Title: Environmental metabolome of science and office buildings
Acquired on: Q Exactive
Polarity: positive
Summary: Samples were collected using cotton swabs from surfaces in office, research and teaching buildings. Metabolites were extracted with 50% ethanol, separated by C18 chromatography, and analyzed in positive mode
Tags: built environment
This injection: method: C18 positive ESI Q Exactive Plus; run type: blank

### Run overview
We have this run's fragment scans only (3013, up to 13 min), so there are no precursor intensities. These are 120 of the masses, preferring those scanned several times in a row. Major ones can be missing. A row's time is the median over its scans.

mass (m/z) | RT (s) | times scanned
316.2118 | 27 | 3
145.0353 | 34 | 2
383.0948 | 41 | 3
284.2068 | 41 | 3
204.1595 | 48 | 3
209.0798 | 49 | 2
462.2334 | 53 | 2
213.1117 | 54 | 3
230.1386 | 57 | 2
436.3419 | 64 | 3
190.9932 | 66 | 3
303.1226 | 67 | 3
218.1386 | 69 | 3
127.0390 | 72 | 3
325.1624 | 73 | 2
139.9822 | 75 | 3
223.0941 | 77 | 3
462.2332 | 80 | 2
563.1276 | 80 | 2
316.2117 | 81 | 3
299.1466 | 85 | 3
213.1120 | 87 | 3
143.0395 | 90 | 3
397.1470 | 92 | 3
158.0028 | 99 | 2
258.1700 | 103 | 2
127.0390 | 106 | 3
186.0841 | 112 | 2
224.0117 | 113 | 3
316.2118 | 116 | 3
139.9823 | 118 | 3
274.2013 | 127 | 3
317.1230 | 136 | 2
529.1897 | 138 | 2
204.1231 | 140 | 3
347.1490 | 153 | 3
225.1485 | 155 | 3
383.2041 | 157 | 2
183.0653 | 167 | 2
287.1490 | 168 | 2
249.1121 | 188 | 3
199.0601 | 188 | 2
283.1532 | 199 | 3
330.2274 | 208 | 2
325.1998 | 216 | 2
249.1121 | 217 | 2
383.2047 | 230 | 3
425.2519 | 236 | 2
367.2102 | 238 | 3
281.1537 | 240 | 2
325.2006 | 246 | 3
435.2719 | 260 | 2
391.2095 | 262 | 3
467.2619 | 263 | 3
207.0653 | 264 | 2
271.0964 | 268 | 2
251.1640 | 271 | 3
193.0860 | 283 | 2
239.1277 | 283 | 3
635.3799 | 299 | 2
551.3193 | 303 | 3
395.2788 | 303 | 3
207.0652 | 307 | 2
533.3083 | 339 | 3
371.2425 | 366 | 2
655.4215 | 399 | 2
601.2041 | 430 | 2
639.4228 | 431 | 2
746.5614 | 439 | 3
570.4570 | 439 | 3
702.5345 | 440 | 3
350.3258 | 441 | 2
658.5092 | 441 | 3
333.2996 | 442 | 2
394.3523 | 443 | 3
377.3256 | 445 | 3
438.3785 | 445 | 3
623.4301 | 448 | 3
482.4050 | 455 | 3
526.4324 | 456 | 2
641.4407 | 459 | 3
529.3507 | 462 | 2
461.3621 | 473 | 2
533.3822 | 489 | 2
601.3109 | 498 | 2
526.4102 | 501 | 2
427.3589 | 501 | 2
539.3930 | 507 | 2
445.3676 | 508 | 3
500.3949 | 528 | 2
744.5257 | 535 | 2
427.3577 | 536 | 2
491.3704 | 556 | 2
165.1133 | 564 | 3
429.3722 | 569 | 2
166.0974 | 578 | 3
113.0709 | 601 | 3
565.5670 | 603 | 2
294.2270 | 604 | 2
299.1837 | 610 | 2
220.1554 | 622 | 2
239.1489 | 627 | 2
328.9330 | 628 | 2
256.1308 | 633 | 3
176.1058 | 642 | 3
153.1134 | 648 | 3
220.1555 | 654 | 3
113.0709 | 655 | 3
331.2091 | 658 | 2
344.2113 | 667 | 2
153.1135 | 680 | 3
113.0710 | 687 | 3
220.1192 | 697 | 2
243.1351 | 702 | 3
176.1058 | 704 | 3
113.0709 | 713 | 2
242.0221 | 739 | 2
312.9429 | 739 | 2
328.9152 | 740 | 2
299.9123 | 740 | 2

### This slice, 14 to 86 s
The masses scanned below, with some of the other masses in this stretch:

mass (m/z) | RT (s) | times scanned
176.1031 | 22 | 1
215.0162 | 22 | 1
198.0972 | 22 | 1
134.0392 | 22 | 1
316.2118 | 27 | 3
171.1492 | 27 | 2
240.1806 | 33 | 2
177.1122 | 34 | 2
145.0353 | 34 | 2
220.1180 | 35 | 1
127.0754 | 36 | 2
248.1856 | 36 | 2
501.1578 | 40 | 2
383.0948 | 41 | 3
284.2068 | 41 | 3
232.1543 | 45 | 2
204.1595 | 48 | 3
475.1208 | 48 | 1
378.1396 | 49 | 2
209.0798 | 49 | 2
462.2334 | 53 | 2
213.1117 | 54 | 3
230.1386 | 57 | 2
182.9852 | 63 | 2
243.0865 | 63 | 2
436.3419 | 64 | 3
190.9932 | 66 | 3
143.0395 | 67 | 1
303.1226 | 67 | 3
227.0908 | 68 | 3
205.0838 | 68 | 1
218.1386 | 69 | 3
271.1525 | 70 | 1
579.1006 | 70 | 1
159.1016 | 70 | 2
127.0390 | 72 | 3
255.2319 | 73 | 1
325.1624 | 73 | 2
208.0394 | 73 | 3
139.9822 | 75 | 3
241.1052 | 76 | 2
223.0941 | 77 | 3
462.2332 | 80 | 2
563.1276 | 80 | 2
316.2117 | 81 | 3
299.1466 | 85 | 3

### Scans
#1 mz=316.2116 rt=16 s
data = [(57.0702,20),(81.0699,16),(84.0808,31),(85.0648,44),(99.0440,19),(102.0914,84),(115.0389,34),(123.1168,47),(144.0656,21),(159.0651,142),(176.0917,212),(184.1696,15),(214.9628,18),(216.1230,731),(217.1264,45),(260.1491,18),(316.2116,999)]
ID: [M+H]+ of C16H29NO5; best candidate, uncertain: COC(=O)CCC(=O)OCCN1C(C)(C)CC(O)CC1(C)C.
Peaks: m/z 316.2116 C16H30NO5+ precursor | m/z 216.1230 C10H18NO4+ loss of C6H12O | m/z 176.0917 C7H14NO4+ loss of C9H16O | m/z 159.0651 C7H11O4+ loss of C9H19NO | m/z 123.1168 C9H15+ loss of C7H15NO5 | m/z 115.0389 C5H7O3+ | m/z 102.0914 C5H12NO+ | m/z 85.0648 C5H9O+ | m/z 84.0808 C5H10N+
Candidates for C16H29NO5 [M+H]+, with the chance of each: COC(=O)CCC(=O)OCCN1C(C)(C)CC(O)CC1(C)C 0.66 | C=C(CC(=O)OC)OOCCN1C(C)(C)CC(O)CC1(C)C 0.06 | COC(=O)CCC(=O)OCCN1C(C)(C)CCC(O)C1(C)C 0.03 | not listed 0.25

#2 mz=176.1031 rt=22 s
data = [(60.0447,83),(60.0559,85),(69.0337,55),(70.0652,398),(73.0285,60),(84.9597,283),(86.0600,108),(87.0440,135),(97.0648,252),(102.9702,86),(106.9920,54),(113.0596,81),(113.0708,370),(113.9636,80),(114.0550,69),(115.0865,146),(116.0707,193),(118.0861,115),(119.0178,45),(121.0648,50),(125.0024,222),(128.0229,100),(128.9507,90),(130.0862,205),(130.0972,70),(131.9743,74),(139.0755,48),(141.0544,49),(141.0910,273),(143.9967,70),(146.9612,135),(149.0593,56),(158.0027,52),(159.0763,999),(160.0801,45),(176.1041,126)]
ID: [M+H]+ of C6H13N3O3; a weak lead is Citrulline, NC(=O)NCCCC(N)C(=O)O or something close to it.
Peaks: m/z 176.1041 C6H14N3O3+ precursor | m/z 159.0763 C6H11N2O3+ loss of NH3 | m/z 130.0972 C5H12N3O+ loss of CH2O2 | m/z 118.0861 C5H12NO2+ loss of CH2N2O | m/z 116.0707 C5H10NO2+ loss of CH4N2O | m/z 115.0865 C5H11N2O+ loss of CH3NO2 | m/z 114.0550 C5H8NO2+ loss of CH6N2O | m/z 113.0708 C5H9N2O+ loss of CH5NO2 | m/z 87.0440 C4H7O2+ loss of C2H7N3O | m/z 86.0600 C4H8NO+ loss of C2H6N2O2 | m/z 73.0285 C3H5O2+ loss of C3H9N3O | m/z 70.0652 C4H8N+ loss of C2H6N2O3 | m/z 69.0337 C4H5O+ loss of C2H9N3O2 | m/z 60.0447 C2H6NO+ loss of C4H8N2O2
Candidates for C6H13N3O3 [M+H]+, with the chance of each: Citrulline, NC(=O)NCCCC(N)C(=O)O 0.35 | amino (2S)-2,6-diamino-6-oxohexanoate, NOC(=O)C(N)CCCC(N)=O 0.04 | not listed 0.61

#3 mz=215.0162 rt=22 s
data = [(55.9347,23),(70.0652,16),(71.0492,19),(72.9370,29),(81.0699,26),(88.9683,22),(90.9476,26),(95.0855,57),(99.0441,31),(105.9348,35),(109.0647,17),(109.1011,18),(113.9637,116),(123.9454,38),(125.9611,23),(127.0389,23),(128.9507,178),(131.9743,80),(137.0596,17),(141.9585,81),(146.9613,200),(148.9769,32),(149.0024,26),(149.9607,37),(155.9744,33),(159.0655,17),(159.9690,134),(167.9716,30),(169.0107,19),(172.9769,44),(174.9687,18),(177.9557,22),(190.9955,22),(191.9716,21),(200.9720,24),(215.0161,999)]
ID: Composition C6H8NaO7+; not identified further. Another ion of the same compound would help confirm this.

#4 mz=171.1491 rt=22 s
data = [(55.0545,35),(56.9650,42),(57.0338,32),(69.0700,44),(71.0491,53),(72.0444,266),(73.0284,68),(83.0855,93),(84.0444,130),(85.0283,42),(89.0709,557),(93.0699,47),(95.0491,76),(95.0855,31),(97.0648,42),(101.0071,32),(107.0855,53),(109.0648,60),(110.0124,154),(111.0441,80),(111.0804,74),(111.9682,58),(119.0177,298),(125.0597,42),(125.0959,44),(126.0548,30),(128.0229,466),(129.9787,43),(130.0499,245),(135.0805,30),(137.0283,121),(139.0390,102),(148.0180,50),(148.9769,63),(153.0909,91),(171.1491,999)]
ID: Ion C9H19N2O+, likely [M+H]+ of C9H18N2O; structure open.

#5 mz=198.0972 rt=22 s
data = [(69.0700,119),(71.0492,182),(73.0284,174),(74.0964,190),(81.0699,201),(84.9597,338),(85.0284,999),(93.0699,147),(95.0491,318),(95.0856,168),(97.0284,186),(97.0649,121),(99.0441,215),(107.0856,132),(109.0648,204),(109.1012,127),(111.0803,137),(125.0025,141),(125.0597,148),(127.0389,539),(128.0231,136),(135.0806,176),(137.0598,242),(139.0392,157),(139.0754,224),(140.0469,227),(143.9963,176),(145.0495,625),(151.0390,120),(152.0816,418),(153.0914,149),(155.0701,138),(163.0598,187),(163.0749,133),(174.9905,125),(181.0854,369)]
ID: Ion C6H16NO6+, likely [M+NH4]+ of C6H12O6; structure open.

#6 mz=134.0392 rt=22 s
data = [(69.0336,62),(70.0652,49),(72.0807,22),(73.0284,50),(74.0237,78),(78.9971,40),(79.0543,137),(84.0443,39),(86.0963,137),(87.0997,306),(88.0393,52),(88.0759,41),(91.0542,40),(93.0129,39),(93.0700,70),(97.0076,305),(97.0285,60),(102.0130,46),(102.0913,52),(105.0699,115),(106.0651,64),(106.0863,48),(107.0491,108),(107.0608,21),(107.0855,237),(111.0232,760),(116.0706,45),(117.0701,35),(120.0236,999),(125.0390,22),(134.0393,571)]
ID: No confident formula. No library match.

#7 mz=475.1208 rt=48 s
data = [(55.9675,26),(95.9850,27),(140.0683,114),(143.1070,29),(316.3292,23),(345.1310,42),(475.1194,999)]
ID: Composition C21H24NaO11+; not identified further. Another ion of the same compound would help confirm this.

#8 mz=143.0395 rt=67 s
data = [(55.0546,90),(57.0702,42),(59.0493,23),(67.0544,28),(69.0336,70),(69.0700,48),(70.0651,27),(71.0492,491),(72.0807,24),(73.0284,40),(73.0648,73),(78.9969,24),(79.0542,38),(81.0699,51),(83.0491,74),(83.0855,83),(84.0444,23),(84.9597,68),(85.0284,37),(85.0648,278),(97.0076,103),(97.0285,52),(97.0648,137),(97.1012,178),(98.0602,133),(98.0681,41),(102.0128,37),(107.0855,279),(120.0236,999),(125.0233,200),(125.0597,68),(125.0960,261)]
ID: Small ions: 98.0602 C5H8NO+, 97.0648 C6H9O+, 83.0491 C5H7O+, 81.0699 C6H9+, 71.0492 C4H7O+, 69.0336 C4H5O+. No confident formula. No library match.

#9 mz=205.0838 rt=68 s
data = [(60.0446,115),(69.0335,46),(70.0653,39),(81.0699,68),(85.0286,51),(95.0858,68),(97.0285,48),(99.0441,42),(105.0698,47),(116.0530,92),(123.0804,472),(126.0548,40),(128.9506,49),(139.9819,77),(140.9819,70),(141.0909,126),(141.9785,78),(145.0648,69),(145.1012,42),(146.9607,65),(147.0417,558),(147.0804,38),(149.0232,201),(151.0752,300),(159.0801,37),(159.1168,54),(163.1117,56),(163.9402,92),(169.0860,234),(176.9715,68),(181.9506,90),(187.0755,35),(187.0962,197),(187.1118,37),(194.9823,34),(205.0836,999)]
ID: Tentative composition C10H14NaO3+.
Peaks: m/z 205.0836 C10H14NaO3+ precursor | m/z 169.0860 C9H13O3+ loss of CHNa | m/z 151.0752 C9H11O2+ loss of CH3NaO | m/z 147.0804 C10H11O+ | m/z 147.0417 C7H8NaO2+ loss of C3H6O | m/z 145.0648 C10H9O+ | m/z 141.0909 C8H13O2+ loss of C2HNaO | m/z 123.0804 C8H11O+ loss of C2H3NaO2 | m/z 105.0698 C8H9+ loss of C2H5NaO3 | m/z 99.0441 C5H7O2+ loss of C5H7NaO | m/z 97.0285 C5H5O2+ loss of C5H9NaO | m/z 95.0858 C7H11+ loss of C3H3NaO3 | m/z 85.0286 C4H5O2+ loss of C6H9NaO | m/z 81.0699 C6H9+ loss of C4H5NaO3 | m/z 69.0335 C4H5O+ loss of C6H9NaO2

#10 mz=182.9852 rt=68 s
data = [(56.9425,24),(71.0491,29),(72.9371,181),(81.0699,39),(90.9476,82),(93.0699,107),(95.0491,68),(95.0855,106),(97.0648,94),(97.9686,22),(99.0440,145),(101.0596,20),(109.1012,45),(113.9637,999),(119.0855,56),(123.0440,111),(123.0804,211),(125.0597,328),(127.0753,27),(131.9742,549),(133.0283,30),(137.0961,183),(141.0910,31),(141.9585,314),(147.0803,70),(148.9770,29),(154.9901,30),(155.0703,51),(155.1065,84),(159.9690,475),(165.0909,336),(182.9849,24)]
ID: Likely iron adduct ion: FeC5H7N2O2+.

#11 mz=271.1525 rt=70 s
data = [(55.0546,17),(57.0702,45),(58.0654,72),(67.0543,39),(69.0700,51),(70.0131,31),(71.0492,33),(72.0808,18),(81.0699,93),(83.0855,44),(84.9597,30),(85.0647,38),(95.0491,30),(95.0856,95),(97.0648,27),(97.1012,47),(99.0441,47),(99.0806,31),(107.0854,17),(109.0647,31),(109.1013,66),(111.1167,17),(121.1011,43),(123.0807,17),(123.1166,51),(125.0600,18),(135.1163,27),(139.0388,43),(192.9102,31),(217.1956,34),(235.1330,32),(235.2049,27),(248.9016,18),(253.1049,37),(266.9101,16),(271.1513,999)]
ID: Small ions: 139.0388 C7H7O3+, 135.1163 C10H15+, 125.0600 C7H9O2+, 123.1166 C9H15+, 123.0807 C8H11O+, 111.1167 C8H15+, 109.1013 C8H13+, 109.0647 C7H9O+, 107.0854 C8H11+, 99.0806 C6H11O+, 99.0441 C5H7O2+, 97.1012 C7H13+, 97.0648 C6H9O+, 95.0856 C7H11+, 95.0491 C6H7O+, 85.0647 C5H9O+, 83.0855 C6H11+, 81.0699 C6H9+, 72.0808 C4H10N+, 71.0492 C4H7O+, 69.0700 C5H9+, 67.0543 C5H7+, 58.0654 C3H8N+, 57.0702 C4H9+, 55.0546 C4H7+. No confident formula. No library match.

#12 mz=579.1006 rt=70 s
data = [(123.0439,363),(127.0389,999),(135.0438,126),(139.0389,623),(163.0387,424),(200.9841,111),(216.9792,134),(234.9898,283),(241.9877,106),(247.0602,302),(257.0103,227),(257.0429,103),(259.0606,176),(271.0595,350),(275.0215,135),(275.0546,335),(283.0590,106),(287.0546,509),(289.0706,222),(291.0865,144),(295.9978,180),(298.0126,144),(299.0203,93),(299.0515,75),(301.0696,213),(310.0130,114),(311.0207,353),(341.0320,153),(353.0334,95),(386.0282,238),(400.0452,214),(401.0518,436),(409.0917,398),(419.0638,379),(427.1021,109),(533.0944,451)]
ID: Mass differences fit CH2O2 to 533.0944. Small ions: 139.0389 C7H7O3+, 127.0389 C6H7O3+, 123.0439 C7H7O2+. No confident formula. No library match.

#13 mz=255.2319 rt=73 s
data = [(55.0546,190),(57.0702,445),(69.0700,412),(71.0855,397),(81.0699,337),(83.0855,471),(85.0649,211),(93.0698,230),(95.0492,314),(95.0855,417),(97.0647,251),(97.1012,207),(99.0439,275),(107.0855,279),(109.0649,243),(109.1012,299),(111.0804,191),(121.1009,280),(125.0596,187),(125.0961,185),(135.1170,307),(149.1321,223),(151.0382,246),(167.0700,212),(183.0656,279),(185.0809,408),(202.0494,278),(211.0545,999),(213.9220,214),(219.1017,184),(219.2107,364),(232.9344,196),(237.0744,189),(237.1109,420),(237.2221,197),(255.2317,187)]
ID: Composition C16H31O2+; not identified further.
Peaks: m/z 255.2317 C16H31O2+ precursor | m/z 237.2221 C16H29O+ loss of H2O | m/z 219.2107 C16H27+ loss of 2 H2O | m/z 135.1170 C10H15+ | m/z 111.0804 C7H11O+ loss of C9H20O | m/z 109.1012 C8H13+ loss of C8H18O2 | m/z 109.0649 C7H9O+ | m/z 107.0855 C8H11+ | m/z 99.0439 C5H7O2+ loss of C11H24 | m/z 97.1012 C7H13+ loss of C9H18O2 | m/z 97.0647 C6H9O+ loss of C10H22O | m/z 95.0855 C7H11+ loss of C9H20O2 | m/z 95.0492 C6H7O+ | m/z 93.0698 C7H9+ | m/z 85.0649 C5H9O+ loss of C11H22O | m/z 83.0855 C6H11+ loss of C10H20O2 | m/z 81.0699 C6H9+ loss of C10H22O2 | m/z 71.0855 C5H11+ loss of C11H20O2 | m/z 69.0700 C5H9+ loss of C11H22O2 | m/z 57.0702 C4H9+ loss of C12H22O2 | m/z 55.0546 C4H7+

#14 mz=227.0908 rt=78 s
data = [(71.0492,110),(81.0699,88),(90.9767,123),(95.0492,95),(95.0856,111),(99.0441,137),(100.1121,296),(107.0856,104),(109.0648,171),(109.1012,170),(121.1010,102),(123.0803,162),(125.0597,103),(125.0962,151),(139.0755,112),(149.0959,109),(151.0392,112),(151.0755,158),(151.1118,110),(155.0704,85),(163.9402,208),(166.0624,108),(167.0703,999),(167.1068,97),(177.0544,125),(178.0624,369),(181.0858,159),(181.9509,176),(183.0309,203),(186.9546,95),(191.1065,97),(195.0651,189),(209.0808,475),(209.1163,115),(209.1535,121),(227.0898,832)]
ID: Mass differences fit H2O to 209.0808, CH4O to 195.0651, CH2O2 to 181.0858, C2H4O2 to 167.0703. Small ions: 167.1068 C10H15O2+, 155.0704 C8H11O3+, 151.1118 C10H15O+, 151.0755 C9H11O2+, 149.0959 C10H13O+, 139.0755 C8H11O2+, 125.0597 C7H9O2+, 123.0803 C8H11O+, 109.1012 C8H13+, 109.0648 C7H9O+, 107.0856 C8H11+, 99.0441 C5H7O2+, 95.0856 C7H11+, 95.0492 C6H7O+, 81.0699 C6H9+, 71.0492 C4H7O+. No confident formula. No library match.

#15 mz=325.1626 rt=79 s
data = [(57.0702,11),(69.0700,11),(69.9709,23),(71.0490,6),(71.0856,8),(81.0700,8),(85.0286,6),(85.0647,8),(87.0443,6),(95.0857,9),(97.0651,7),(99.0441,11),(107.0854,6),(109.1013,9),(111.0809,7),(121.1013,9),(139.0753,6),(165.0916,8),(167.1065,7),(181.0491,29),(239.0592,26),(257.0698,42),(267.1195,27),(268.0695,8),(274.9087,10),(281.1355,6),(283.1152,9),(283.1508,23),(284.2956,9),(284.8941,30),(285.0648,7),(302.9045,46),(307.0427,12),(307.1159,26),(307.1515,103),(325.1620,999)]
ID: Ion C15H26NaO6+, likely [M+Na]+ of C15H26O6; structure open.

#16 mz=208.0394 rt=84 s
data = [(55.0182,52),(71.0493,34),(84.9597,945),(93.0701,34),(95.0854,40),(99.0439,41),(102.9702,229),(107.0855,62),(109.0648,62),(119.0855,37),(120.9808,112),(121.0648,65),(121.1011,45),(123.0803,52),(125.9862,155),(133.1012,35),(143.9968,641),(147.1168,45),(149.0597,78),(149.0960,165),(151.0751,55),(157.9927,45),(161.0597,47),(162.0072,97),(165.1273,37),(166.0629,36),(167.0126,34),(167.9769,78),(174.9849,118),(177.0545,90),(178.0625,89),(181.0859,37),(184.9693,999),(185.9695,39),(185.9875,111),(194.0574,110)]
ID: Small ions: 55.0182 C3H3O+. No confident formula. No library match.

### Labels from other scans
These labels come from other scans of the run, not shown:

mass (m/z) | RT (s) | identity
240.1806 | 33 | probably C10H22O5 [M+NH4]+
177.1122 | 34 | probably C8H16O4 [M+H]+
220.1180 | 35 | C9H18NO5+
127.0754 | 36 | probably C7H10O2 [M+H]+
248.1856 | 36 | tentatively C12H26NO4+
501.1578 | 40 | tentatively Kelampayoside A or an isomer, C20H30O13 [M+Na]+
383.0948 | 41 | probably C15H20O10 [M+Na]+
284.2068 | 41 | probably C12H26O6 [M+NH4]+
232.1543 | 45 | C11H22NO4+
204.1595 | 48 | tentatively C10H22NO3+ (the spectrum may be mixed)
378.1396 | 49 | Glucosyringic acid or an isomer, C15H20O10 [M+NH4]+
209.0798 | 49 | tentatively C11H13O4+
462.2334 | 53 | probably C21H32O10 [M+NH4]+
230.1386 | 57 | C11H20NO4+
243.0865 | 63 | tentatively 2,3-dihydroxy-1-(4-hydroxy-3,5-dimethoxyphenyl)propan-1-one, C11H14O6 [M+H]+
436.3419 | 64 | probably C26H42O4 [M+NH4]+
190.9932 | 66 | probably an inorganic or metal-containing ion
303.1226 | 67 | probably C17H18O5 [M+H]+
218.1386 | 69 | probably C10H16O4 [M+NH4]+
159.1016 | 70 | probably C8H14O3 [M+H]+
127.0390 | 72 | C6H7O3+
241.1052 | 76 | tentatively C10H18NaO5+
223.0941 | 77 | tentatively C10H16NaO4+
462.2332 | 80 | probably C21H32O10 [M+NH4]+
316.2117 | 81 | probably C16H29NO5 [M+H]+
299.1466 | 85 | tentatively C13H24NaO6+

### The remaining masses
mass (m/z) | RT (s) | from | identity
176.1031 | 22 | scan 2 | tentatively Citrulline or an isomer, C6H13N3O3 [M+H]+
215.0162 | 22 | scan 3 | probably C6H8NaO7+
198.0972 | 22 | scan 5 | probably C6H12O6 [M+NH4]+
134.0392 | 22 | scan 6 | not assigned
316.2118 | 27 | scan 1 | tentatively COC(=O)CCC(=O)OCCN1C(C)(C)CC(O)CC1(C)C, C16H29NO5 [M+H]+, usually a lab contaminant
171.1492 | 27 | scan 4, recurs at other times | probably C9H18N2O [M+H]+ (perhaps background, or a peak's tail)
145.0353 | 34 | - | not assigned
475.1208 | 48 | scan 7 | probably C21H24NaO11+
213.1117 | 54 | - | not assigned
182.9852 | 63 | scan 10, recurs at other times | probably an iron adduct ion (perhaps background, or a peak's tail)
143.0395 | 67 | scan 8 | not assigned
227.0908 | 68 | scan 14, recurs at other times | not assigned (perhaps background, or a peak's tail)
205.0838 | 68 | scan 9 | tentatively C10H14NaO3+
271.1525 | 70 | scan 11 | not assigned
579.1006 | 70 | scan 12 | not assigned
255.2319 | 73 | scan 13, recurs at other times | C16H31O2+ (perhaps background, or a peak's tail)
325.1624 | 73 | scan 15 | probably C15H26O6 [M+Na]+
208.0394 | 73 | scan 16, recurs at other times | not assigned (perhaps background, or a peak's tail)
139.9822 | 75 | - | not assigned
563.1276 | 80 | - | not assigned